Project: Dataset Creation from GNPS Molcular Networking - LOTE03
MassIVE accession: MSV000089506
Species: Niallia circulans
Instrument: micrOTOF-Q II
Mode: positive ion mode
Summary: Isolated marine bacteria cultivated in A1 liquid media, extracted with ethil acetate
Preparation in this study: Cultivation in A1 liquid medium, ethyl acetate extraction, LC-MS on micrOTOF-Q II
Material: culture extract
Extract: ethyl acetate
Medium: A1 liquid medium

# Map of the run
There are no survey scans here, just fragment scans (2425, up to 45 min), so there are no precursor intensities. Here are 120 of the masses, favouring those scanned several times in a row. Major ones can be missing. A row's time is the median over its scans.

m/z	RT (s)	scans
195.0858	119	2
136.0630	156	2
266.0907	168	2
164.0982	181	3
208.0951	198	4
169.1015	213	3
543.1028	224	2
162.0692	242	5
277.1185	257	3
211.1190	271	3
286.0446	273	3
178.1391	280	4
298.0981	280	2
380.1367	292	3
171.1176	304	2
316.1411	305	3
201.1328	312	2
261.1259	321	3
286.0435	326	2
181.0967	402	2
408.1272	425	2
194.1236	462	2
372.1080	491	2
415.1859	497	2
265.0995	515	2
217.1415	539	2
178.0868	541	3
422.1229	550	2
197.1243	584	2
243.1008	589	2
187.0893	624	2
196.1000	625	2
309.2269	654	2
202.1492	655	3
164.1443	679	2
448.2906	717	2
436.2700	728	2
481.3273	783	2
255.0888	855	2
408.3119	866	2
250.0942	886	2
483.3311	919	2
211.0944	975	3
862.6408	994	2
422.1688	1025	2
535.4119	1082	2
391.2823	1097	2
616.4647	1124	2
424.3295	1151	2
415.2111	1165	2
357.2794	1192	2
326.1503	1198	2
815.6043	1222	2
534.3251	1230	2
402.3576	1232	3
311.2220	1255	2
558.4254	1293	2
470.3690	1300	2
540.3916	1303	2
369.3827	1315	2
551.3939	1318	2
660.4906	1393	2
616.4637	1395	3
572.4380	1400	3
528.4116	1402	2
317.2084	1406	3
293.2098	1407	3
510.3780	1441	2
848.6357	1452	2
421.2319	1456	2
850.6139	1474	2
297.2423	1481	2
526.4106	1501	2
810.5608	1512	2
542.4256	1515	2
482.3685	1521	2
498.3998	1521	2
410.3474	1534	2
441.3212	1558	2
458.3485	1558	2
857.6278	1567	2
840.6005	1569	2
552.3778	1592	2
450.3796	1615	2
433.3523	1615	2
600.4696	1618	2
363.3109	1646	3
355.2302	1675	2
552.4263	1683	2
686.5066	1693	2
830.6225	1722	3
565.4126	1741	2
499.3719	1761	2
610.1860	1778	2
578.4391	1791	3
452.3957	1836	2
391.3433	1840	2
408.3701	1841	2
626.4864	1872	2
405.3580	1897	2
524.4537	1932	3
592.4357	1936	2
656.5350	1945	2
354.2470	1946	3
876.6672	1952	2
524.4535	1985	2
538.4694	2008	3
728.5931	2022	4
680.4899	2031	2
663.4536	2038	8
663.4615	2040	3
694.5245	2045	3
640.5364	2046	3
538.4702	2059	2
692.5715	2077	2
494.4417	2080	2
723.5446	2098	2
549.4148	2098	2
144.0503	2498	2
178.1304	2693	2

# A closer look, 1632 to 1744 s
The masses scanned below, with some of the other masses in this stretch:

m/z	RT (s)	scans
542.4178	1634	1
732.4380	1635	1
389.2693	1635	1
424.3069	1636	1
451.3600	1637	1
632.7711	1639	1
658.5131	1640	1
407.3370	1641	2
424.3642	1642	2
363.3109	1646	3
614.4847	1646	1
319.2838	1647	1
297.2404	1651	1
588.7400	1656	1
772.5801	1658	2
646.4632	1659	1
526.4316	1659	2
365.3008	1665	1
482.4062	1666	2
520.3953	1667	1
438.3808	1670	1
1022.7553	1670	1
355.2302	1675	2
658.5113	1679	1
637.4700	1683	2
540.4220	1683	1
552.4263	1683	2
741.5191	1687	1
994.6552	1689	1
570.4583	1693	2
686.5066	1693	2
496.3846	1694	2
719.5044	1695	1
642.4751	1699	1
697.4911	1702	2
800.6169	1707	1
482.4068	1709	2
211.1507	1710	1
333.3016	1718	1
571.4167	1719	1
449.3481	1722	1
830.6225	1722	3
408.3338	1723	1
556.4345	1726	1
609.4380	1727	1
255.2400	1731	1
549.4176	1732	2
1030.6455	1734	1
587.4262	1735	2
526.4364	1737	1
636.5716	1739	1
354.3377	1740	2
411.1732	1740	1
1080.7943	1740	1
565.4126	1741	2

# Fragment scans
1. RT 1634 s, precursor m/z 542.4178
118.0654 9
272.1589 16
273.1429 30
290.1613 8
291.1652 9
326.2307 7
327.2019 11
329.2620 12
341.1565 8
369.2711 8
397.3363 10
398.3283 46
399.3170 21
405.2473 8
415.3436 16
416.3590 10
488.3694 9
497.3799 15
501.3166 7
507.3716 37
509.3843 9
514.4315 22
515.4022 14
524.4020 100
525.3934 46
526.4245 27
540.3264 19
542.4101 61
Losses from the precursor: NH3 to 525.3934. Fragments with one fitting formula: 118.0654 C8H8N+.

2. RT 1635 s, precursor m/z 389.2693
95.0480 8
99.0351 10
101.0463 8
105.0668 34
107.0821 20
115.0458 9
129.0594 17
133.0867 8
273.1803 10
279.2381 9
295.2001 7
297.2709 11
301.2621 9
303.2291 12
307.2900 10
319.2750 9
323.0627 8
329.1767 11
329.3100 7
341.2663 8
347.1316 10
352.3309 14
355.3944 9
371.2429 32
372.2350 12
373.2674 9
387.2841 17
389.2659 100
Losses from the precursor: CH4S to 341.2663. Fragments with one fitting formula: 133.0867 C6H13O3+.

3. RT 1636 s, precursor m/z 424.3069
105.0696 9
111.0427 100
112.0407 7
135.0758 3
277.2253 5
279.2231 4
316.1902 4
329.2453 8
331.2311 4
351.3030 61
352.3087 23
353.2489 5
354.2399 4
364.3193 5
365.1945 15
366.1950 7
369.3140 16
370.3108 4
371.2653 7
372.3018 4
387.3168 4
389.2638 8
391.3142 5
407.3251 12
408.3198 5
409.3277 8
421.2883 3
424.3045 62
Ion formula probably C24H42NO5+.

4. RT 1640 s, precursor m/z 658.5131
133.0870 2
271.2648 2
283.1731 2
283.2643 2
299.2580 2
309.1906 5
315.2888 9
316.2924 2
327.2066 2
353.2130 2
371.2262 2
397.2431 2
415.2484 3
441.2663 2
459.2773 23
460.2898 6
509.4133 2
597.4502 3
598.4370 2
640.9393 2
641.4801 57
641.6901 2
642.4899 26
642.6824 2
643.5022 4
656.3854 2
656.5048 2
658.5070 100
C33H72NO11+; most likely C33H68O11 as [M+NH4]+. No structure assigned. Estimated probability 0.76. Class: Organooxygen compounds.
Ranked candidates for C33H68O11 [M+NH4]+:
- C13-Alcohol-10-ethoxylate, CCCCCCCCCCCCCOCCOCCOCCOCCOCCOCCOCCOCCOCCOCCO (0.39)
- CC(C)CCCCCCCCCCOCCOCCOCCOCCOCCOCCOCCOCCOCCOCCO (0.05)
- something else (0.56)
Fragment ions:
- m/z 271.2648 C17H35O2+
- m/z 309.1906 C14H29O7+
- m/z 315.2888 C19H39O3+
- m/z 459.2773 C20H43O11+ (C13H29N lost)
- m/z 641.4801 C33H69O11+ (NH3 lost)

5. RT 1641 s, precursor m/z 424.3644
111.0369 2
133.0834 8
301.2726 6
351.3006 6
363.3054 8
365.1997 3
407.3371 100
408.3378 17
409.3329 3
[M+NH4]+ of C22H46O6; a weak lead is Laureth-5, CCCCCCCCCCCCOCCOCCOCCOCCOCCO or something close to it. Estimated probability 0.65. Class: Organooxygen compounds.
Fragment ions:
- m/z 407.3371 C22H47O6+ (NH3 lost)

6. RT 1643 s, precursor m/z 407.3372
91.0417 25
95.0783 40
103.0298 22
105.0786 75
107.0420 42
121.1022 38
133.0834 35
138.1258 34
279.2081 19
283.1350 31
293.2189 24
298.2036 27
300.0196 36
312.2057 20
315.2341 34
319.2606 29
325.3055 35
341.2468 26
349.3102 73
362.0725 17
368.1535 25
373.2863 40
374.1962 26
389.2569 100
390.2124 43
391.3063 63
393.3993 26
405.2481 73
Elutes with scan 5, and together they fit one molecule, C22H46O6, as [M+NH4]+ there and [M+H]+ here. That would make the ion C22H47O6+.

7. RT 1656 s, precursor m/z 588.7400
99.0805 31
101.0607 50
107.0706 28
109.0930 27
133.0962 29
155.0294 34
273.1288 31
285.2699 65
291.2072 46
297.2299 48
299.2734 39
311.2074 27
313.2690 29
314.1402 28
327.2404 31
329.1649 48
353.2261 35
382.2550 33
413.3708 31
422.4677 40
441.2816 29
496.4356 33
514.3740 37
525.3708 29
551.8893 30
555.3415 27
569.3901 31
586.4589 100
Fragments with one fitting formula: 133.0962 C5H13N2O2+, 107.0706 C4H11O3+, 101.0607 C5H9O2+.

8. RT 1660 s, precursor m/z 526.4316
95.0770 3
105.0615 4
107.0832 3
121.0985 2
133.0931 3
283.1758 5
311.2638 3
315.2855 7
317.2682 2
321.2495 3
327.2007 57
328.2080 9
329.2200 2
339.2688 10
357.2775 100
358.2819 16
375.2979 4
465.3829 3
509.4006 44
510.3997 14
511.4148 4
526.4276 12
Ion formula probably C27H60NO8+. The call may need more than this one scan.

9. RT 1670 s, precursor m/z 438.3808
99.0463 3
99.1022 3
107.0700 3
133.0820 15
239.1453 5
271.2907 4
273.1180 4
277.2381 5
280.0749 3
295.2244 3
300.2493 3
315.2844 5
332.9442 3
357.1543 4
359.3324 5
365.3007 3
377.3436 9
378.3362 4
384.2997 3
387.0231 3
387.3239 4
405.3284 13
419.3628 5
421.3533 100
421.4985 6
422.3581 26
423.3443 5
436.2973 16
Ion formula probably C23H52NO6+. The call may need more than this one scan. Estimated probability 0.55.
Ranked candidates for C23H48O6 [M+NH4]+:
- 2-[2-[2-[2-(2-tridecoxyethoxy)ethoxy]ethoxy]ethoxy]ethanol, CCCCCCCCCCCCCOCCOCCOCCOCCOCCO (0.15)
- something else (0.85)
Fragment ions:
- m/z 277.2381 C15H33O4+ (C8H19NO2 lost)
- m/z 421.3533 C23H49O6+ (NH3 lost)

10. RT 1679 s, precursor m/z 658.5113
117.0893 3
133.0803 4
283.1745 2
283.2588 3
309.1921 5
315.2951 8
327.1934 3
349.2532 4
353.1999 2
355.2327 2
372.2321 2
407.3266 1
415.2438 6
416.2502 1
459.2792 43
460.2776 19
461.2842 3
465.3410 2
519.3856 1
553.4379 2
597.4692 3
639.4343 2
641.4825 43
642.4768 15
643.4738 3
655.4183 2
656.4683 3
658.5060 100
Ion formula probably C33H72NO11+. The call may need more than this one scan. Estimated probability 0.65.
Fragment ions:
- m/z 283.1745 C12H27O7+
- m/z 309.1921 C14H29O7+
- m/z 327.1934 C21H27O3+
- m/z 349.2532 C25H33O+
- m/z 355.2327 C16H35O8+
- m/z 459.2792 C20H43O11+ (C13H29N lost)
- m/z 460.2776 C19H42NO11+ (C14H30 lost)
- m/z 641.4825 C33H69O11+ (NH3 lost)
- m/z 642.4768 C32H68NO11+ (CH4 lost)
- m/z 658.5060 precursor

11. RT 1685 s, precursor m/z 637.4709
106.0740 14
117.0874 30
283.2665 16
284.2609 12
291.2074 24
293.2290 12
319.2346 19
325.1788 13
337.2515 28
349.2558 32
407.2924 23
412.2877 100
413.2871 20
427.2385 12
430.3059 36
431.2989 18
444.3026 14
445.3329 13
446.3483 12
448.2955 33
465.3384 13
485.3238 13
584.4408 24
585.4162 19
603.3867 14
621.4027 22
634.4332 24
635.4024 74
No annotation.

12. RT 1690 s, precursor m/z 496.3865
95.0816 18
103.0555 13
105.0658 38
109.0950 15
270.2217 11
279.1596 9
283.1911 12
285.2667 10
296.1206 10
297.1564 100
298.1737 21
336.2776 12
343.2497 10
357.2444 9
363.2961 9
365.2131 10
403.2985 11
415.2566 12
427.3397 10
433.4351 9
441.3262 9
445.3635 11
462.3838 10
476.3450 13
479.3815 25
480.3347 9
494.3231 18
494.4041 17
Fragments with one fitting formula: 103.0555 C8H7+.

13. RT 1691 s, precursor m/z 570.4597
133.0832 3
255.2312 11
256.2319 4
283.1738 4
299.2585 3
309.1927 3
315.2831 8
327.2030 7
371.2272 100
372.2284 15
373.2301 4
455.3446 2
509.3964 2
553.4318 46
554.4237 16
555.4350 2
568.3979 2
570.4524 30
Ion formula probably C29H64NO9+. Estimated probability 0.65.
Ranked candidates for C29H60O9 [M+NH4]+:
- CCCCCCCCCCCC(C)OCCOCCOCCOCCOCCOCCOCCOCCO (0.25)
- CCCCCCCCCCC(CC)OCCOCCOCCOCCOCCOCCOCCOCCO (in silico) (0.03)
- something else (0.72)
Fragment ions:
- m/z 255.2312 C16H31O2+
- m/z 283.1738 C12H27O7+
- m/z 327.2030 C14H31O8+
- m/z 371.2272 C16H35O9+ (C13H29N lost)
- m/z 553.4318 C29H61O9+ (NH3 lost)
- m/z 554.4237 C28H60NO9+ (CH4 lost)
- m/z 570.4524 precursor

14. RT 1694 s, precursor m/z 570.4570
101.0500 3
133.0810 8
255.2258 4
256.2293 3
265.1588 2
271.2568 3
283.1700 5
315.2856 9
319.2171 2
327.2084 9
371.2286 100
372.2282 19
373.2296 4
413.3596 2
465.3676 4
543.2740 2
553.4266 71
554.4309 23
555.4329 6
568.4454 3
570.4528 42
C29H64NO9+; most likely C29H60O9 as [M+NH4]+. No structure assigned.

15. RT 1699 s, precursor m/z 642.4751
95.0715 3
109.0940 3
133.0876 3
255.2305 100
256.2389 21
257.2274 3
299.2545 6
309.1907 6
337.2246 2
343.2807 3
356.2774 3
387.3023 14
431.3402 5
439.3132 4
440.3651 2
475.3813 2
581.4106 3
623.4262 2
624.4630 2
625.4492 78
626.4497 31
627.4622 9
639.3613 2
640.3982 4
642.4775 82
Ion formula probably C32H68NO11+. A better scan would help confirm this. Estimated probability 0.73.
Fragment ions:
- m/z 255.2305 C16H31O2+
- m/z 309.1907 C14H29O7+
- m/z 625.4492 C32H65O11+ (NH3 lost)
- m/z 642.4775 precursor

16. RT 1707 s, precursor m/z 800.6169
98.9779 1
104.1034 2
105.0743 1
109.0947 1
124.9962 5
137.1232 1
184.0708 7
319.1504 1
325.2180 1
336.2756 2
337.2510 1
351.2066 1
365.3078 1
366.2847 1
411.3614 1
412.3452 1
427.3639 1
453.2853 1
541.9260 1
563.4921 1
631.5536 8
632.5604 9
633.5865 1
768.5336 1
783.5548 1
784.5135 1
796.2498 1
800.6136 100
Ion formula probably C45H87NO8P+.

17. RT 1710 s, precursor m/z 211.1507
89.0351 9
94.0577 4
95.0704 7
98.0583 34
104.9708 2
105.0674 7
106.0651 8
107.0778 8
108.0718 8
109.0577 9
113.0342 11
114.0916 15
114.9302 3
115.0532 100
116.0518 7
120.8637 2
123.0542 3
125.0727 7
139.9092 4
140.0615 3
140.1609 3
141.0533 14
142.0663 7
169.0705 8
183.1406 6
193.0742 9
Unassigned.

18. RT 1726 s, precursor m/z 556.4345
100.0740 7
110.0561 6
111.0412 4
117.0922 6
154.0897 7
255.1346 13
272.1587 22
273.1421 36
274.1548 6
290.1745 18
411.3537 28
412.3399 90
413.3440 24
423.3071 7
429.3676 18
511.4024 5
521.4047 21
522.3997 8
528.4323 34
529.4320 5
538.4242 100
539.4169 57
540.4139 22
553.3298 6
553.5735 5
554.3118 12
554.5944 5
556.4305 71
Losses from the precursor: H2O to 538.4242. Fragments with one fitting formula: 117.0922 C6H13O2+.

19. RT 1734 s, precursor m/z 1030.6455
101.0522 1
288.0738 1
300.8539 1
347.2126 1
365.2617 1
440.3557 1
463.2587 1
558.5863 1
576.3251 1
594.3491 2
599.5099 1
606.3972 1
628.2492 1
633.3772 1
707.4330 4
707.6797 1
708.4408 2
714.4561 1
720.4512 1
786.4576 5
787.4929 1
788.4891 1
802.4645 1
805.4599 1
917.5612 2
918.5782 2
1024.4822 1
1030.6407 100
Ion formula probably C51H89N7NaO13+. Estimated probability 0.65.
Ranked candidates for C51H89N7O13 [M+Na]+:
- Surfactin A, CC(C)CCCCCCCC1CC(=O)NC(CCC(=O)O)C(=O)NC(CC(C)C)C(=O)NC(CC(C)C)C(=O)NC(C(C)C)C(=O)NC(CC(=O)O)C(=O)NC(CC(C)C)C(=O)NC(CC(C)C)C(=O)O1 (0.14)
- CCC(C)CCCCCCC1CC(=O)NC(CCC(=O)O)C(=O)NC(CC(C)C)C(=O)NC(CC(C)C)C(=O)NC(C(C)C)C(=O)NC(CC(=O)O)C(=O)NC(CC(C)C)C(=O)NC(CC(C)C)C(=O)O1 (0.03)
- something else (0.83)

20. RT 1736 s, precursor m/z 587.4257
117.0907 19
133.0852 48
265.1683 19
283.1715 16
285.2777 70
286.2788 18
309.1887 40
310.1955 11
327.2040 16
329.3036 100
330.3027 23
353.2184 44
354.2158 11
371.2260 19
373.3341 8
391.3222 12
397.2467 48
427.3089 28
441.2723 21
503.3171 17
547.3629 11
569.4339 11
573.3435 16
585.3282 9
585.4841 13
Ranked ion formulas (unconfirmed): C31H59N2O8+ 0.10.

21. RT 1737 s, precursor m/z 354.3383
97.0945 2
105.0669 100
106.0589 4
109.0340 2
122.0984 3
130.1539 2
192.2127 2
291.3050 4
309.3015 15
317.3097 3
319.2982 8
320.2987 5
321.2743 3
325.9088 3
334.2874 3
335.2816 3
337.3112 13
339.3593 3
Ion formula probably C22H44NO2+. Some main peaks are unassigned, so the spectrum may be mixed.

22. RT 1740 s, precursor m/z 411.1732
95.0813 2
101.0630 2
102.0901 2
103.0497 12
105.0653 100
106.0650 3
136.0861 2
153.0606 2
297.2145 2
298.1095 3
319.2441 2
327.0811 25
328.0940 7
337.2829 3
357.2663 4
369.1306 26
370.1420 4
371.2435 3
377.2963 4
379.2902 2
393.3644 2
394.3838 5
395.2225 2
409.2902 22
Fragments with one fitting formula: 105.0653 C3H9N2O2+, 103.0497 C3H7N2O2+.

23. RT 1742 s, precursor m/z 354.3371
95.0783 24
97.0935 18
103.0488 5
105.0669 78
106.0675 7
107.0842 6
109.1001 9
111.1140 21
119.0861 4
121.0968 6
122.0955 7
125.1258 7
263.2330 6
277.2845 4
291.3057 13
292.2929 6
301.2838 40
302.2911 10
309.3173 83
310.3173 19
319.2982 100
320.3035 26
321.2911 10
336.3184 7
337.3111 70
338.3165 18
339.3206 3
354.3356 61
Composition C22H44NO2+; not identified further. Estimated probability 0.96.
Fragment ions:
- m/z 109.1001 C8H13+
- m/z 119.0861 C9H11+
- m/z 122.0955 C8H12N+
- m/z 291.3057 C21H39+ (CH5NO2 lost)
- m/z 309.3173 C21H41O+ (CH3NO lost)
- m/z 319.2982 C22H39O+ (H2O + NH3 lost)
- m/z 337.3111 C22H41O2+ (NH3 lost)
- m/z 354.3356 precursor

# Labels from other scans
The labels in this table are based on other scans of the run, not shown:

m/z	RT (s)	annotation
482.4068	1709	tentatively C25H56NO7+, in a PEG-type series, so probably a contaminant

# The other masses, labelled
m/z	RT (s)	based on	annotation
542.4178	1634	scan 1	not assigned
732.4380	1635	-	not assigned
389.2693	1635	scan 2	not assigned
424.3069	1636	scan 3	tentatively C24H42NO5+
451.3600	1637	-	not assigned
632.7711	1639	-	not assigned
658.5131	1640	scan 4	probably C33H68O11 [M+NH4]+, in a PEG-type series, so probably a contaminant
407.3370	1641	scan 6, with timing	probably [M+H]+ of the molecule that gives 424.3642 (tentatively Laureth-5 or an isomer), usually a lab contaminant
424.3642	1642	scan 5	tentatively Laureth-5 or an isomer, C22H46O6 [M+NH4]+, usually a lab contaminant
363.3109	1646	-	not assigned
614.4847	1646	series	likely a PEG-type polymer or detergent, in a series 44.026 Da apart in neutral mass
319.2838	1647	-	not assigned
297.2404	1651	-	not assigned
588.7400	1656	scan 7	not assigned
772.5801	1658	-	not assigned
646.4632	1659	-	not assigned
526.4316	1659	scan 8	tentatively C27H60NO8+, in a PEG-type series, so probably a contaminant
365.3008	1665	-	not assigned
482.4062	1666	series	likely a PEG-type polymer or detergent, in a series 44.026 Da apart in neutral mass
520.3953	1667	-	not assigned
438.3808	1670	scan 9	tentatively C23H52NO6+, in a PEG-type series, so probably a contaminant
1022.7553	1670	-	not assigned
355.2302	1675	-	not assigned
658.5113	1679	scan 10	tentatively C33H72NO11+, in a PEG-type series, so probably a contaminant
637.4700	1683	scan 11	not assigned
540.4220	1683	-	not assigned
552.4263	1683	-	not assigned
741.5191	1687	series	likely a PEG-type polymer or detergent, in a series 44.026 Da apart in neutral mass
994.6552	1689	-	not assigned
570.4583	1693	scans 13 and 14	probably C29H60O9 [M+NH4]+, in a PEG-type series, so probably a contaminant
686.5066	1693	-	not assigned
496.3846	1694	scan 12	not assigned
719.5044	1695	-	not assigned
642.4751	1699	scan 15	tentatively C32H68NO11+
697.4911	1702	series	likely a PEG-type polymer or detergent, in a series 44.026 Da apart in neutral mass
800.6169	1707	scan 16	tentatively C45H87NO8P+
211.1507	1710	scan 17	not assigned
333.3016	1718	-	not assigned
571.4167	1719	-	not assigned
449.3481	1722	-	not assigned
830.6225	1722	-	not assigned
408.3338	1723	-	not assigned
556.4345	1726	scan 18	not assigned
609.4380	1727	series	likely a PEG-type polymer or detergent, in a series 44.026 Da apart in neutral mass
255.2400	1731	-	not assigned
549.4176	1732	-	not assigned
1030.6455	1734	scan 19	tentatively C51H89N7NaO13+
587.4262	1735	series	likely a PEG-type polymer or detergent, in a series 44.026 Da apart in neutral mass
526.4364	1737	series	likely a PEG-type polymer or detergent, in a series 44.026 Da apart in neutral mass
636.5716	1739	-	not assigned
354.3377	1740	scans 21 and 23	tentatively C22H44NO2+ (the spectrum may be mixed)
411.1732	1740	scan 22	not assigned
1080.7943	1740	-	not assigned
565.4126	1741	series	likely a PEG-type polymer or detergent, in a series 44.026 Da apart in neutral mass

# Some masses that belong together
- At 1642 s, 2 masses probably come from one molecule, tentatively Laureth-5 or an isomer (C22H46O6), usually a lab contaminant: 424.3642 [M+NH4]+ and 407.3370 [M+H]+.